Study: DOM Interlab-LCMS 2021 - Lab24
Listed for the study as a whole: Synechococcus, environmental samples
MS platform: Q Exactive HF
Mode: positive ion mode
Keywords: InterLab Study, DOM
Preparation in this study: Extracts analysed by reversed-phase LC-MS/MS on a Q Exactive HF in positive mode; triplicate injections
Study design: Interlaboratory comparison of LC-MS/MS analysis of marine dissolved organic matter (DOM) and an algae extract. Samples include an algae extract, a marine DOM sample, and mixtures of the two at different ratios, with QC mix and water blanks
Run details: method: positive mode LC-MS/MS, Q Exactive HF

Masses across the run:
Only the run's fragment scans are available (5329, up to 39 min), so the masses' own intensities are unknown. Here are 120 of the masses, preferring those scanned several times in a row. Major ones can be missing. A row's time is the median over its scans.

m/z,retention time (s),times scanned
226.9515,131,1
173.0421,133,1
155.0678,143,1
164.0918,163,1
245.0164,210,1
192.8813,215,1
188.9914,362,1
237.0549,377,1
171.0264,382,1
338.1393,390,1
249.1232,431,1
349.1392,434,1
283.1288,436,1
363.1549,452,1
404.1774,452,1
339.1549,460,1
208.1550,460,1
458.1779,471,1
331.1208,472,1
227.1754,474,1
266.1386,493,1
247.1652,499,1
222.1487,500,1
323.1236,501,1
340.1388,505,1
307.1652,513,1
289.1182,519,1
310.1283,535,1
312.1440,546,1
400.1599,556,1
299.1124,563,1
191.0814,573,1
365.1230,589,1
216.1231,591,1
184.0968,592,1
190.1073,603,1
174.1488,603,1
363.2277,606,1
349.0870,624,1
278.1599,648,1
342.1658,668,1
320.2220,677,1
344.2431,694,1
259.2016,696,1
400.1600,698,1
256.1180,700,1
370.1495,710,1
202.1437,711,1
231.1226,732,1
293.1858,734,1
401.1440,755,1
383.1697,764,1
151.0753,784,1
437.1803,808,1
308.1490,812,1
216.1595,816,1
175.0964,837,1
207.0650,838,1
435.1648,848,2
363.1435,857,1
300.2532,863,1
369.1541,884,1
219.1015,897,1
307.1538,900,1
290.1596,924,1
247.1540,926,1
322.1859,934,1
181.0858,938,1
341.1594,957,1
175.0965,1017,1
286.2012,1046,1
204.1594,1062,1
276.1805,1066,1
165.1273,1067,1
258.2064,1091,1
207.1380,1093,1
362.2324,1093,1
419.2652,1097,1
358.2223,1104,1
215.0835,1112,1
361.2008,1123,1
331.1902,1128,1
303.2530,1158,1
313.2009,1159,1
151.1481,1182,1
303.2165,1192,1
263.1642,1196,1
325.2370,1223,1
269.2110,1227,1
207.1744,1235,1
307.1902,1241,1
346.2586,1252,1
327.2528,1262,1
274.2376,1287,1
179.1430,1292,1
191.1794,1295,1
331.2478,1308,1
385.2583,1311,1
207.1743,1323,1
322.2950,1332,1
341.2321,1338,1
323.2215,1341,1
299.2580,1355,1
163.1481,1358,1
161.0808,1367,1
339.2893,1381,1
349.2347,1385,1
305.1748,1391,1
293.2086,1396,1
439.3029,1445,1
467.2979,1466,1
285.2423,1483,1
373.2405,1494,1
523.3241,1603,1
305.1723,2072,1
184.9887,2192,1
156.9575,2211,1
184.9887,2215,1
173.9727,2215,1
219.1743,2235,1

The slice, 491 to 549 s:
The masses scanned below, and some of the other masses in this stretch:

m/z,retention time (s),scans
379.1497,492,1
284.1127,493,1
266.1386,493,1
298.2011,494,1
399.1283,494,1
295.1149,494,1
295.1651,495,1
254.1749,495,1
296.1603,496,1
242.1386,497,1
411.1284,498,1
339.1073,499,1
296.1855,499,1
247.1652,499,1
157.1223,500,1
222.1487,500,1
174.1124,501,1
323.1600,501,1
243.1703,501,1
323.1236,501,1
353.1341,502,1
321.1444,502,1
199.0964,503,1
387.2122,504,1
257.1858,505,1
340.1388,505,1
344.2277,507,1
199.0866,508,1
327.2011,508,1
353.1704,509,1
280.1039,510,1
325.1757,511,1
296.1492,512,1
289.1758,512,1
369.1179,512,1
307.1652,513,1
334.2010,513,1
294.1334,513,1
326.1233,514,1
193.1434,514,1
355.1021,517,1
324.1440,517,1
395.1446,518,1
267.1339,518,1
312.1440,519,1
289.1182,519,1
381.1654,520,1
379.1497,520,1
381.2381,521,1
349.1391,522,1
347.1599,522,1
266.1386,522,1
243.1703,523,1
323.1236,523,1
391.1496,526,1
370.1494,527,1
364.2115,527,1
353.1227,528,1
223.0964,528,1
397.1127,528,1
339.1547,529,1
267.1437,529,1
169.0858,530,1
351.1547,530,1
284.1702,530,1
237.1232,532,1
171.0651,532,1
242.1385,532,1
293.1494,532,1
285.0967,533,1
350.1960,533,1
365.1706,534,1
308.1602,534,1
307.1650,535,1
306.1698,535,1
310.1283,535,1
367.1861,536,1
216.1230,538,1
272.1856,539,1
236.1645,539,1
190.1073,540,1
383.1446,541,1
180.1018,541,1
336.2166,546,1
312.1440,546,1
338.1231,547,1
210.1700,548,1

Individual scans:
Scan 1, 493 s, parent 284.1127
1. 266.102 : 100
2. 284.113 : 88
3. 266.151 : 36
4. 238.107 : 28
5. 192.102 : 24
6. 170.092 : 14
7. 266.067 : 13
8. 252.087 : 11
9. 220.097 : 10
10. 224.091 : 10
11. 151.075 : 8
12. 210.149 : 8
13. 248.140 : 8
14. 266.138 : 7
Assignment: Ion C13H18NO6+, likely [M+H]+ of C13H17NO6; structure open.
Assigned peaks:
  284.113 C13H18NO6+ (precursor)
  266.102 C13H16NO5+
  252.087 C12H14NO5+
  238.107 C12H16NO4+
  224.091 C11H14NO4+
  220.097 C12H14NO3+
  192.102 C11H14NO2+
  151.075 C9H11O2+

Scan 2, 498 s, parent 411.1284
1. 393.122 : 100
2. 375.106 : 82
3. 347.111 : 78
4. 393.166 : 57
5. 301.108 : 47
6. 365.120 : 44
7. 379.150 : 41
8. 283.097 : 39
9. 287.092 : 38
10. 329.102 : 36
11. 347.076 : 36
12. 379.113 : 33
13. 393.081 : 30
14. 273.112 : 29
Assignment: Ion C19H23O10+, likely [M+H]+ of C19H22O10; structure open.
Assigned peaks:
  347.076 C17H15O8+
  329.102 C18H17O6+
  301.108 C17H17O5+
  287.092 C16H15O5+
  283.097 C17H15O4+
  273.112 C16H17O4+

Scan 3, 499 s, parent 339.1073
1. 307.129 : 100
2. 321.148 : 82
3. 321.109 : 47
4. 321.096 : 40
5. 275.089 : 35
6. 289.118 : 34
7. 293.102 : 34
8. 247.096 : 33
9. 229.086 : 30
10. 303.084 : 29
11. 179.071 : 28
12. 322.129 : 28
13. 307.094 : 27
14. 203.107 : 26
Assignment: Ion C16H19O8+, likely [M+H]+ of C16H18O8; structure open.

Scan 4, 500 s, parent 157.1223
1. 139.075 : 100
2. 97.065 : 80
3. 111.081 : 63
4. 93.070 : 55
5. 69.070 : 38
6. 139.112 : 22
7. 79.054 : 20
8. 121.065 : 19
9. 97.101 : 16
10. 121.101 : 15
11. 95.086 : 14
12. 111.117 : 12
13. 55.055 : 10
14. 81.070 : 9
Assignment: Ion C9H17O2+, likely [M+H]+ of C9H16O2; structure open.
Assigned peaks:
  139.112 C9H15O+
  121.101 C9H13+
  111.117 C8H15+
  111.081 C7H11O+
  97.101 C7H13+
  97.065 C6H9O+
  95.086 C7H11+
  93.070 C7H9+
  81.070 C6H9+
  79.054 C6H7+
  69.070 C5H9+
  55.055 C4H7+

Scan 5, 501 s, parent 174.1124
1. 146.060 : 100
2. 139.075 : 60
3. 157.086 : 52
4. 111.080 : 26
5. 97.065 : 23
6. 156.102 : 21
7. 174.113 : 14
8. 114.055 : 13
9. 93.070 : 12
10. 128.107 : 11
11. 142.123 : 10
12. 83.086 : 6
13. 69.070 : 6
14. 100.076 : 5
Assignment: Composition C8H16NO3+; not identified further.
Assigned peaks:
  174.113 C8H16NO3+ (precursor)
  157.086 C8H13O3+
  156.102 C8H14NO2+
  139.075 C8H11O2+
  111.080 C7H11O+
  97.065 C6H9O+
  93.070 C7H9+
  83.086 C6H11+
  69.070 C5H9+

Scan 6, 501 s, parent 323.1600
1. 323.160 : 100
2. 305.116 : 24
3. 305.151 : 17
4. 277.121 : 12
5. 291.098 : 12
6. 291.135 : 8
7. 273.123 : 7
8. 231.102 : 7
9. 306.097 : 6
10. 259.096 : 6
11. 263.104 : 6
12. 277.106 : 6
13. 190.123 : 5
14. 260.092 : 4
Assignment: Ion formula probably C16H23N2O5+. This spectrum alone may not be enough to confirm it.
Assigned peaks:
  323.160 C16H23N2O5+ (precursor)
  305.151 C16H21N2O4+
  291.135 C15H19N2O4+
  277.106 C15H17O5+
  273.123 C15H17N2O3+
  263.104 C13H15N2O4+
  260.092 C14H14NO4+
  259.096 C15H15O4+
  231.102 C14H15O3+
  190.123 C12H16NO+

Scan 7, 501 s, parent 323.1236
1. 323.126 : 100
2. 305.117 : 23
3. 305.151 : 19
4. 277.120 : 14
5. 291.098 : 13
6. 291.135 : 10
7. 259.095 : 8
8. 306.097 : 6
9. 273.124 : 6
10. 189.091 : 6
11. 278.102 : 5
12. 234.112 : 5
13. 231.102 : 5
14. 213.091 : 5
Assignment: Ion C15H19N2O6+, likely [M+H]+ of C15H18N2O6; structure open. This scan alone may not settle the call.
Assigned peaks:
  323.126 C15H19N2O6+ (precursor)
  306.097 C15H16NO6+
  291.098 C14H15N2O5+
  278.102 C14H16NO5+
  234.112 C13H16NO3+
  231.102 C14H15O3+
  213.091 C14H13O2+
  189.091 C12H13O2+

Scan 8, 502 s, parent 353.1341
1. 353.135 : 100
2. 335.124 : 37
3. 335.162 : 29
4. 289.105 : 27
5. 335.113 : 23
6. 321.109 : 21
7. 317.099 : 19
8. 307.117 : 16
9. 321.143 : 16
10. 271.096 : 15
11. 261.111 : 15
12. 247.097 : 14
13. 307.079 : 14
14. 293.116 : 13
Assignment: Ion formula probably C16H21N2O7+. This scan alone may not settle the call.
Assigned peaks:
  353.135 C16H21N2O7+ (precursor)
  335.124 C16H19N2O6+
  321.109 C15H17N2O6+
  247.097 C14H15O4+

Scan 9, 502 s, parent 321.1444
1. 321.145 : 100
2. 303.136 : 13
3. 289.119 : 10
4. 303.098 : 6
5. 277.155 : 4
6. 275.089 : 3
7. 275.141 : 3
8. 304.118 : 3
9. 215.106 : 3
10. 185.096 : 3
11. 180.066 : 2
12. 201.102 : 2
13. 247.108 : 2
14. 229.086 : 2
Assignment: Composition C16H21N2O5+; not identified further.
Assigned peaks:
  321.145 C16H21N2O5+ (precursor)
  304.118 C16H18NO5+
  289.119 C15H17N2O4+
  277.155 C15H21N2O3+
  247.108 C13H15N2O3+
  229.086 C14H13O3+
  215.106 C14H15O2+
  201.102 C12H13N2O+
  185.096 C13H13O+
  180.066 C9H10NO3+

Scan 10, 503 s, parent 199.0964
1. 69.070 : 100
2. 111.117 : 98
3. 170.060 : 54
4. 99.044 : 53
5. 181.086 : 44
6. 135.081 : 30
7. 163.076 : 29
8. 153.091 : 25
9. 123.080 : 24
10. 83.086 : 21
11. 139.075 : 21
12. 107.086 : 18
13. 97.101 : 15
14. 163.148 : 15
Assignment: Losses from the precursor: H2O to 181.086, 2 H2O to 163.076, CH2O2 to 153.091, CH2O2 + H2O to 135.081. By mass alone: 153.091 C9H13O2+, 139.075 C8H11O2+, 135.081 C9H11O+, 123.080 C8H11O+, 111.117 C8H15+, 107.086 C8H11+, 99.044 C5H7O2+, 97.101 C7H13+, 83.086 C6H11+, 69.070 C5H9+. Formula: undetermined. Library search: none.

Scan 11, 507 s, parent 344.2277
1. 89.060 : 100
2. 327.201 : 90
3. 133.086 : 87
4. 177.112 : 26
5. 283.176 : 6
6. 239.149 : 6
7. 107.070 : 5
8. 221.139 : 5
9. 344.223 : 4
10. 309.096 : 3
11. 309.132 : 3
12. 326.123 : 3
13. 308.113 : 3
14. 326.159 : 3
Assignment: heptaethylene glycol, OCCOCCOCCOCCOCCOCCOCCO; C14H30O8, [M+NH4]+. No standard was run. Class: Organooxygen compounds.
Ranked candidates for C14H30O8 [M+NH4]+:
  heptaethylene glycol, OCCOCCOCCOCCOCCOCCOCCO 0.94
  none of these 0.06
Assigned peaks:
  327.201 C14H31O8+
  283.176 C12H27O7+ (piece *OCCOCCOCCOCCOCCOCCO)
  239.149 C10H23O6+ (piece *OCCOCCOCCOCCOCCO)
  177.112 C8H17O4+ (piece *CCOCCOCCOCCO)
  133.086 C6H13O3+ (piece *CCOCCOCCO)
  107.070 C4H11O3+ (piece *OCCOCCO)
  89.060 C4H9O2+ (piece *CCOCCO)

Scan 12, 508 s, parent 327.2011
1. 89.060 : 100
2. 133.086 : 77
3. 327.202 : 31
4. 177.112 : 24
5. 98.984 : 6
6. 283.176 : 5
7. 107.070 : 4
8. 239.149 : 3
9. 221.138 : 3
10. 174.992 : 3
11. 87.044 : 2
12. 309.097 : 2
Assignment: Elutes with scan 11, and together they fit one molecule, C14H30O8, as [M+NH4]+ there and [M+H]+ here. The ion is then C14H31O8+.
Assigned peaks:
  327.202 C14H31O8+ (precursor)
  283.176 C12H27O7+
  177.112 C8H17O4+
  133.086 C6H13O3+
  107.070 C4H11O3+
  89.060 C4H9O2+

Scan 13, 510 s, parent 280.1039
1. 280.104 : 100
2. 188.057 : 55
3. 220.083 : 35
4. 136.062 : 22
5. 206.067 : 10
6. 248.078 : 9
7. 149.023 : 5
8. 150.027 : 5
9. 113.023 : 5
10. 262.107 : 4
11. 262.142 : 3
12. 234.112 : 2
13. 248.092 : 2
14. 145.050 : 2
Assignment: Ion C11H14N5O4+, likely [M+H]+ of C11H13N5O4; structure open. Class: Carboxylic acids and derivatives.
Ranked candidates for C11H13N5O4 [M+H]+:
  COC(=O)CC(Nc1ncnc2nc[nH]c12)C(=O)OC (in silico) 0.17
  none of these 0.83
Assigned peaks:
  280.104 C11H14N5O4+ (precursor)
  248.078 C10H10N5O3+
  220.083 C9H10N5O2+
  206.067 C8H8N5O2+
  188.057 C8H6N5O+
  149.023 C8H5O3+
  136.062 C5H6N5+
  113.023 C5H5O3+

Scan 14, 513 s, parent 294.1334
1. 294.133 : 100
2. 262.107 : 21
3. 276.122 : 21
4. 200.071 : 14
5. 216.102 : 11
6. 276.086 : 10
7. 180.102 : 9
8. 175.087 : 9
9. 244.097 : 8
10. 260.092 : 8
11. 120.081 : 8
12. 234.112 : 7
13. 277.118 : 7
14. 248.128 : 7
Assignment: Composition C15H20NO5+; not identified further.
Assigned peaks:
  294.133 C15H20NO5+ (precursor)
  276.122 C15H18NO4+
  262.107 C14H16NO4+
  260.092 C14H14NO4+
  248.128 C14H18NO3+
  244.097 C14H14NO3+
  234.112 C13H16NO3+
  216.102 C13H14NO2+
  200.071 C12H10NO2+
  180.102 C10H14NO2+
  120.081 C8H10N+

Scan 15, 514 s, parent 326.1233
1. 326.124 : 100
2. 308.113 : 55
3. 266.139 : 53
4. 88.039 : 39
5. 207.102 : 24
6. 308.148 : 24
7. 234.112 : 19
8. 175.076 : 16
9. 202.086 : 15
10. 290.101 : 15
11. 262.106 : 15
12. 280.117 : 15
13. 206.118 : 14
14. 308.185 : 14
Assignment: Ion C15H20NO7+, likely [M+H]+ of C15H19NO7; structure open.
Assigned peaks:
  326.124 C15H20NO7+ (precursor)
  308.113 C15H18NO6+
  234.112 C13H16NO3+
  207.102 C12H15O3+
  206.118 C12H16NO2+
  202.086 C12H12NO2+
  175.076 C11H11O2+
  88.039 C3H6NO2+

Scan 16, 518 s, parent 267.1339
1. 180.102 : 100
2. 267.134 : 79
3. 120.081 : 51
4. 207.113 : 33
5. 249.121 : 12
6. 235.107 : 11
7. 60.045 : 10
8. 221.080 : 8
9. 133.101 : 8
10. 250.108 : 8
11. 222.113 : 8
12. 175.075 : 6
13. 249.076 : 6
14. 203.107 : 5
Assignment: Ion C13H19N2O4+, likely [M+H]+ of C13H18N2O4; structure open. Class: Carboxylic acids and derivatives.
Ranked candidates for C13H18N2O4 [M+H]+:
  COC(=O)C(Cc1ccccc1)NC(=O)C(N)CO (in silico) 0.12
  none of these 0.88
Assigned peaks:
  267.134 C13H19N2O4+ (precursor)
  250.108 C13H16NO4+
  235.107 C12H15N2O3+
  222.113 C12H16NO3+
  221.080 C12H13O4+
  207.113 C11H15N2O2+
  180.102 C10H14NO2+
  175.075 C11H11O2+
  133.101 C10H13+
  120.081 C8H10N+
  60.045 C2H6NO+

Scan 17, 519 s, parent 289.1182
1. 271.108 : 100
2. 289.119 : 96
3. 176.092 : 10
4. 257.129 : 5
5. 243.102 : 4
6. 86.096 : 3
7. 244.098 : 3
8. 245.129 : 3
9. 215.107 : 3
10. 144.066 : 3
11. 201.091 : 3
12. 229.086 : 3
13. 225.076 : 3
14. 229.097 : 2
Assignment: Composition C15H17N2O4+; not identified further. Another ion of the same compound would help confirm this.
Assigned peaks:
  289.119 C15H17N2O4+ (precursor)
  271.108 C15H15N2O3+

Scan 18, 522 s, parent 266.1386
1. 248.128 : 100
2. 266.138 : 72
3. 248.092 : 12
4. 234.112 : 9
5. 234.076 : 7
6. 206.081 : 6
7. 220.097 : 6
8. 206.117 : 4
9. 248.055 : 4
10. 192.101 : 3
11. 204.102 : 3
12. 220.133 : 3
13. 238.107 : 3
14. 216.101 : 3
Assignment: Composition C14H20NO4+; not identified further.
Assigned peaks:
  266.138 C14H20NO4+ (precursor)
  248.128 C14H18NO3+
  234.112 C13H16NO3+
  220.097 C12H14NO3+
  206.081 C11H12NO3+

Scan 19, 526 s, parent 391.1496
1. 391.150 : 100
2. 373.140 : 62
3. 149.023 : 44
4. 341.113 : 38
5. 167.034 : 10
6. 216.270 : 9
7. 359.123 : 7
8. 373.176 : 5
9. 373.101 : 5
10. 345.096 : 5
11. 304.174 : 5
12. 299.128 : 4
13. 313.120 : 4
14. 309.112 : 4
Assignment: Losses from the precursor: H2O to 373.140, CH4O to 359.123. Ranked ion formulas (unconfirmed): C19H23N2O7+, score 0.92. If right, neutral C19H22N2O7, [M+H]+. Assuming C19H23N2O7+: fragments: 373.140 C19H21N2O6+, 341.113 C18H17N2O5+, 299.128 C18H19O4+, 167.034 C8H7O4+, 149.023 C8H5O3+. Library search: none.

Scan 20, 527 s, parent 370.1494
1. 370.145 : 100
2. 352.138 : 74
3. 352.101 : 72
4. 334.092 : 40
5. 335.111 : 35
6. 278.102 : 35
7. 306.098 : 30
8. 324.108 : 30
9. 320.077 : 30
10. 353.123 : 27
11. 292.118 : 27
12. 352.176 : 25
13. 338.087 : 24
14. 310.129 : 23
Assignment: Losses from the precursor: NH3 to 353.123, H2O to 352.138, C2H6O to 324.108, C2H4O2 to 310.129. Formula: undetermined. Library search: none.

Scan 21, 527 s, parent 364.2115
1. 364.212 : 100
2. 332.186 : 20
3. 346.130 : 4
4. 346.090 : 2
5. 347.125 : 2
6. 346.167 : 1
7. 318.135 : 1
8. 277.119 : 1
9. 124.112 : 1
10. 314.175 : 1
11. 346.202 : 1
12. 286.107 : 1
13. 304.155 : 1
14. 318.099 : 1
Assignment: Ion C20H30NO5+, likely [M+H]+ of C20H29NO5; structure open.
Assigned peaks:
  364.212 C20H30NO5+ (precursor)
  346.202 C20H28NO4+
  332.186 C19H26NO4+
  314.175 C19H24NO3+
  304.155 C17H22NO4+
  124.112 C8H14N+

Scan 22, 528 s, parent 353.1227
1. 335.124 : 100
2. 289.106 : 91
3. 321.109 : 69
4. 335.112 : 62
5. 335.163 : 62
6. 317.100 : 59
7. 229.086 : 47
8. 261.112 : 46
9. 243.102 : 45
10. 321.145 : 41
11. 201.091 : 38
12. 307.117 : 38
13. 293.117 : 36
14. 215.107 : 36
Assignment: Ion C17H21O8+, likely [M+H]+ of C17H20O8; structure open.
Assigned peaks:
  335.112 C17H19O7+
  307.117 C16H19O6+
  261.112 C15H17O4+
  243.102 C15H15O3+
  229.086 C14H13O3+
  215.107 C14H15O2+
  201.091 C13H13O2+

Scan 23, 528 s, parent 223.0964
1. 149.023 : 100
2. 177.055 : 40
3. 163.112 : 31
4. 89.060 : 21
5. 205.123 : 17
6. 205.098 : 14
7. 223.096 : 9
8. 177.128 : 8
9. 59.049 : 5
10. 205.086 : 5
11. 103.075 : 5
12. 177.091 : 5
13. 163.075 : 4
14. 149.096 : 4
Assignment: Tentatively Diethyl phthalate, CCOC(=O)c1ccccc1C(=O)OCC or a related isomer (C12H14O4, [M+H]+).
Ranked candidates for C12H14O4 [M+H]+:
  Diethyl phthalate, CCOC(=O)c1ccccc1C(=O)OCC 0.22
  none of these 0.78
Assigned peaks:
  223.096 C12H15O4+ (precursor)
  205.086 C12H13O3+
  177.091 C11H13O2+
  177.055 C10H9O3+
  163.075 C10H11O2+
  149.096 C10H13O+
  149.023 C8H5O3+
  103.075 C5H11O2+
  89.060 C4H9O2+
  59.049 C3H7O+

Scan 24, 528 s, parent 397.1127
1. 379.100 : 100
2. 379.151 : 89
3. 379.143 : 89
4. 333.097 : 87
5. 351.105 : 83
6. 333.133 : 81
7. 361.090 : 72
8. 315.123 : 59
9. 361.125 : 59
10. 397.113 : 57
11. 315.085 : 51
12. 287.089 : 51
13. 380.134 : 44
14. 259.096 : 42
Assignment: Reads as metal adduct ion.

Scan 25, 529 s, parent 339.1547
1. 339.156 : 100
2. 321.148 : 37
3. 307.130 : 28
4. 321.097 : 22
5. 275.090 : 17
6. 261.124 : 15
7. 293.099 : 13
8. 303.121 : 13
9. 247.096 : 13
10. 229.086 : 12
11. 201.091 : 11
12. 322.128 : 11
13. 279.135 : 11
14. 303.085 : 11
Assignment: Ion formula probably C16H23N2O6+. Another ion of the same compound would help confirm this.
Assigned peaks:
  339.156 C16H23N2O6+ (precursor)
  307.130 C15H19N2O5+
  261.124 C14H17N2O3+
  247.096 C14H15O4+
  229.086 C14H13O3+
  201.091 C13H13O2+

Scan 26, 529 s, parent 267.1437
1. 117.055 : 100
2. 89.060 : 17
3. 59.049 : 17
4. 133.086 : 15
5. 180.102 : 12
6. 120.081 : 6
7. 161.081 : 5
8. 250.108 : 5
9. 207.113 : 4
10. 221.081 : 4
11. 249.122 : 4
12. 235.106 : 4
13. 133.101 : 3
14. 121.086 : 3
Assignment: Ion C11H23O7+, likely [M+H]+ of C11H22O7; structure open.
Ranked candidates for C11H22O7 [M+H]+:
  COC(=O)COCCOCCOCCOCCO 0.22
  none of these 0.78
Assigned peaks:
  161.081 C7H13O4+
  133.086 C6H13O3+
  117.055 C5H9O3+
  89.060 C4H9O2+
  59.049 C3H7O+

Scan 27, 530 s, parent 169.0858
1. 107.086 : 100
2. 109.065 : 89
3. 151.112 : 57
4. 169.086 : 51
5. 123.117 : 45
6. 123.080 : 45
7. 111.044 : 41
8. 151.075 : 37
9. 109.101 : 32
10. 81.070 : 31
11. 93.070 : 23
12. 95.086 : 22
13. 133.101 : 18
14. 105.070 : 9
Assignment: Ion C9H13O3+, likely [M+H]+ of C9H12O3; structure open.
Assigned peaks:
  169.086 C9H13O3+ (precursor)
  151.075 C9H11O2+
  123.080 C8H11O+
  111.044 C6H7O2+
  109.065 C7H9O+
  107.086 C8H11+
  105.070 C8H9+
  95.086 C7H11+
  93.070 C7H9+
  81.070 C6H9+

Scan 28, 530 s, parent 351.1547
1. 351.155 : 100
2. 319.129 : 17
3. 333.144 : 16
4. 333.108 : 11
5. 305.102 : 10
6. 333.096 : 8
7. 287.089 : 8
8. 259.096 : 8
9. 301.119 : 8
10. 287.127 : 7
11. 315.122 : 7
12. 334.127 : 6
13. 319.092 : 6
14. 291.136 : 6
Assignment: Ion formula probably C17H23N2O6+.
Assigned peaks:
  351.155 C17H23N2O6+ (precursor)
  333.144 C17H21N2O5+
  319.129 C16H19N2O5+
  305.102 C16H17O6+
  301.119 C16H17N2O4+
  259.096 C15H15O4+

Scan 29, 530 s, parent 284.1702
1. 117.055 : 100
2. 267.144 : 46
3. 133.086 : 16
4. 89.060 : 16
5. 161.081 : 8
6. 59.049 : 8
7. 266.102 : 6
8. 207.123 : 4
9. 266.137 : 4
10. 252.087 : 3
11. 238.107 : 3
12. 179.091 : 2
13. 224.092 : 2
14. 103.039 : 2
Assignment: Appears at about the same time as scan 26, and together they fit one molecule, C11H22O7, as [M+H]+ there and [M+NH4]+ here. Tentatively COC(=O)COCCOCCOCCOCCO (C11H22O7, [M+NH4]+). Class: Carboxylic acids and derivatives.
Ranked candidates for C11H22O7 [M+NH4]+:
  COC(=O)COCCOCCOCCOCCO 0.68
  none of these 0.32
Assigned peaks:
  267.144 C11H23O7+
  207.123 C9H19O5+
  133.086 C6H13O3+
  117.055 C5H9O3+
  89.060 C4H9O2+
  59.049 C3H7O+

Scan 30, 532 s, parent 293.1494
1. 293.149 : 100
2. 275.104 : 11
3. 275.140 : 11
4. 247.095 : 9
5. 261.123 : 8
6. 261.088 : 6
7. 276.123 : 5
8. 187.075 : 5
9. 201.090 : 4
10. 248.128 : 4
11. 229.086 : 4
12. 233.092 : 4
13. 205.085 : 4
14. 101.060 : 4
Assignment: Composition C15H21N2O4+; not identified further.
Assigned peaks:
  293.149 C15H21N2O4+ (precursor)
  276.123 C15H18NO4+
  275.140 C15H19N2O3+
  261.123 C14H17N2O3+
  248.128 C14H18NO3+
  233.092 C12H13N2O3+
  229.086 C14H13O3+
  205.085 C12H13O3+
  201.090 C13H13O2+
  187.075 C12H11O2+
  101.060 C5H9O2+

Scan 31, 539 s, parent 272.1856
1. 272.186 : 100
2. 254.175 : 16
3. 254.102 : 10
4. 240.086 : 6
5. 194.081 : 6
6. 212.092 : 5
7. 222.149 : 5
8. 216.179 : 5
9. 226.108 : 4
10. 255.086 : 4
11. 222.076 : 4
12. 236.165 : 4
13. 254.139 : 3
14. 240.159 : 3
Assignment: Ion formula probably C14H26NO4+. This spectrum alone may not be enough to confirm it.

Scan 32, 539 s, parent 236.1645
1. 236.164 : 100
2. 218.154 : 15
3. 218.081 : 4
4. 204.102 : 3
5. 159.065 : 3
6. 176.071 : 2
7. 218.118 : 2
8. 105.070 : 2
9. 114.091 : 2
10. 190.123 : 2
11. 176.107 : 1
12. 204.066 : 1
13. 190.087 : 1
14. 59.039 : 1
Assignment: Ion formula probably C14H22NO2+. This spectrum alone may not be enough to confirm it.
Assigned peaks:
  236.164 C14H22NO2+ (precursor)
  218.154 C14H20NO+
  190.123 C12H16NO+
  176.107 C11H14NO+
  114.091 C6H12NO+
  105.070 C8H9+

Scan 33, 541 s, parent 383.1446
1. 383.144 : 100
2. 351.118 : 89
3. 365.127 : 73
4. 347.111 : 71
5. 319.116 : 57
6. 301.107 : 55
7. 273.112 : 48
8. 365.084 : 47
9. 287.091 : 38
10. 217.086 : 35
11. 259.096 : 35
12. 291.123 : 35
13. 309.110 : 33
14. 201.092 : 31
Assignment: Losses from the precursor: CH4O to 351.118. Formula: undetermined. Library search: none.

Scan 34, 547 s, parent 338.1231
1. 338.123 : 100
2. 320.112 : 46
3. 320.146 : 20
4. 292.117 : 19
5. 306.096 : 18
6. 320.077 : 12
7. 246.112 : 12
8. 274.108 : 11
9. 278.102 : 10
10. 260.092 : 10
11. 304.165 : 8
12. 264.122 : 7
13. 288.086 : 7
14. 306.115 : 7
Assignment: Ion formula probably C16H20NO7+. This spectrum alone may not be enough to confirm it.

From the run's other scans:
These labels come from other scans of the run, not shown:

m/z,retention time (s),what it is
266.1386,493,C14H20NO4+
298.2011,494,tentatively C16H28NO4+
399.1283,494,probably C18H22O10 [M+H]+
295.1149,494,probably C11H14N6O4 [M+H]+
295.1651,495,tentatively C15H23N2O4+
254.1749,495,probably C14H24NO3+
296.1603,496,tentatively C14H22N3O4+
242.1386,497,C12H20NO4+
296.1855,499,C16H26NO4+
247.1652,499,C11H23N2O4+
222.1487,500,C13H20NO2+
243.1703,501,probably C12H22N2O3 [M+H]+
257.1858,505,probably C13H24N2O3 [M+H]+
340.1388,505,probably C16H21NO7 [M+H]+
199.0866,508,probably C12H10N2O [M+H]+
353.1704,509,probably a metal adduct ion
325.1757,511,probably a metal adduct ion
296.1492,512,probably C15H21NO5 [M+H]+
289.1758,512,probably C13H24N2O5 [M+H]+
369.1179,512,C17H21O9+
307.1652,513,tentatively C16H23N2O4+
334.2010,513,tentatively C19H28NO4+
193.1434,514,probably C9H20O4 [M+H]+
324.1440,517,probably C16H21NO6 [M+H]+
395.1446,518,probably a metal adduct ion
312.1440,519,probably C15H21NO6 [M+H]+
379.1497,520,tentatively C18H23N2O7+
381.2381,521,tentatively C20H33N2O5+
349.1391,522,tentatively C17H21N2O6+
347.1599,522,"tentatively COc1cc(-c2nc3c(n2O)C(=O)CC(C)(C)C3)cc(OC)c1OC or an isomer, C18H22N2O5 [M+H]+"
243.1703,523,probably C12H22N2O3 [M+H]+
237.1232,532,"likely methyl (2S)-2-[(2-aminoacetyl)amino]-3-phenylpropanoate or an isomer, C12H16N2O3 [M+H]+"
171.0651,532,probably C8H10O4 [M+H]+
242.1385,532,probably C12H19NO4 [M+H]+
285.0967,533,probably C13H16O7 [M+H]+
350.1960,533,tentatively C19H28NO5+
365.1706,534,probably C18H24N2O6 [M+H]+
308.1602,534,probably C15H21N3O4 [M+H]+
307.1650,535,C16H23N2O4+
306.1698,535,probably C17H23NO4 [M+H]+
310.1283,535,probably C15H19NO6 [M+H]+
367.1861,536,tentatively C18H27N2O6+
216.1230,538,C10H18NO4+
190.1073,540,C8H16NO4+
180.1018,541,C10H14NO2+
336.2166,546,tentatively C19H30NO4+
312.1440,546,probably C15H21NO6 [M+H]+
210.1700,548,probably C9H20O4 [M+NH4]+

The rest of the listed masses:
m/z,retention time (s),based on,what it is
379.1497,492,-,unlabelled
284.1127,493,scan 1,probably C13H17NO6 [M+H]+
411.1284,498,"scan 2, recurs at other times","probably C19H22O10 [M+H]+ (perhaps background, or a peak's tail)"
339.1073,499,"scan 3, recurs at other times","probably C16H18O8 [M+H]+ (perhaps background, or a peak's tail)"
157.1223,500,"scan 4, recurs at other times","probably C9H16O2 [M+H]+ (perhaps background, or a peak's tail)"
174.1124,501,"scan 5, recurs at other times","C8H16NO3+ (perhaps background, or a peak's tail)"
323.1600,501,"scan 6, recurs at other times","tentatively C16H23N2O5+ (perhaps background, or a peak's tail)"
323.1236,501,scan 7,probably C15H18N2O6 [M+H]+
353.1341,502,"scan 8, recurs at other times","tentatively C16H21N2O7+ (perhaps background, or a peak's tail)"
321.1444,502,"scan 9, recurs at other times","C16H21N2O5+ (perhaps background, or a peak's tail)"
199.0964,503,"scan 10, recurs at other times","unlabelled (perhaps background, or a peak's tail)"
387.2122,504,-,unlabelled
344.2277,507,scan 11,"heptaethylene glycol, C14H30O8 [M+NH4]+, usually a lab contaminant"
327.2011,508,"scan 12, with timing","probably [M+H]+ of the molecule that gives 344.2277 (heptaethylene glycol), usually a lab contaminant"
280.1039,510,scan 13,probably C11H13N5O4 [M+H]+
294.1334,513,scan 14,C15H20NO5+
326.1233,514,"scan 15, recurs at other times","probably C15H19NO7 [M+H]+ (perhaps background, or a peak's tail)"
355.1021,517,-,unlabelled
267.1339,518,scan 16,probably C13H18N2O4 [M+H]+
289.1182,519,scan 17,probably C15H17N2O4+
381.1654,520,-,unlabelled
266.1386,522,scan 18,C14H20NO4+
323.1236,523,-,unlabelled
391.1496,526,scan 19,unlabelled
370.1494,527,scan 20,unlabelled
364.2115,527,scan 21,probably C20H29NO5 [M+H]+
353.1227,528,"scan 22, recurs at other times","probably C17H20O8 [M+H]+ (perhaps background, or a peak's tail)"
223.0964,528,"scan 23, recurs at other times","tentatively Diethyl phthalate or an isomer, C12H14O4 [M+H]+, usually a lab contaminant (perhaps background, or a peak's tail)"
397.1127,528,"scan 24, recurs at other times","probably a metal adduct ion (perhaps background, or a peak's tail)"
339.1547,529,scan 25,tentatively C16H23N2O6+
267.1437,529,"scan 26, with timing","probably [M+H]+ of the molecule that gives 284.1702 (tentatively COC(=O)COCCOCCOCCOCCO), usually a lab contaminant"
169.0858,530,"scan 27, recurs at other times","probably C9H12O3 [M+H]+ (perhaps background, or a peak's tail)"
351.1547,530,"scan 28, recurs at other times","tentatively C17H23N2O6+ (perhaps background, or a peak's tail)"
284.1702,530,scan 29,"tentatively COC(=O)COCCOCCOCCOCCO, C11H22O7 [M+NH4]+, usually a lab contaminant"
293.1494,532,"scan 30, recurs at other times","C15H21N2O4+ (perhaps background, or a peak's tail)"
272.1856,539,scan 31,tentatively C14H26NO4+
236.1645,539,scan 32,tentatively C14H22NO2+
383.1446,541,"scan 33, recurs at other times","unlabelled (perhaps background, or a peak's tail)"
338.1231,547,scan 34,tentatively C16H20NO7+

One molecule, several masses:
- At 507 s, 2 masses probably come from one molecule, heptaethylene glycol (C14H30O8), usually a lab contaminant: 344.2277 [M+NH4]+ and 327.2011 [M+H]+.
- At 530 s, 2 masses probably come from one molecule, tentatively COC(=O)COCCOCCOCCOCCO (C11H22O7), usually a lab contaminant: 284.1702 [M+NH4]+ and 267.1437 [M+H]+.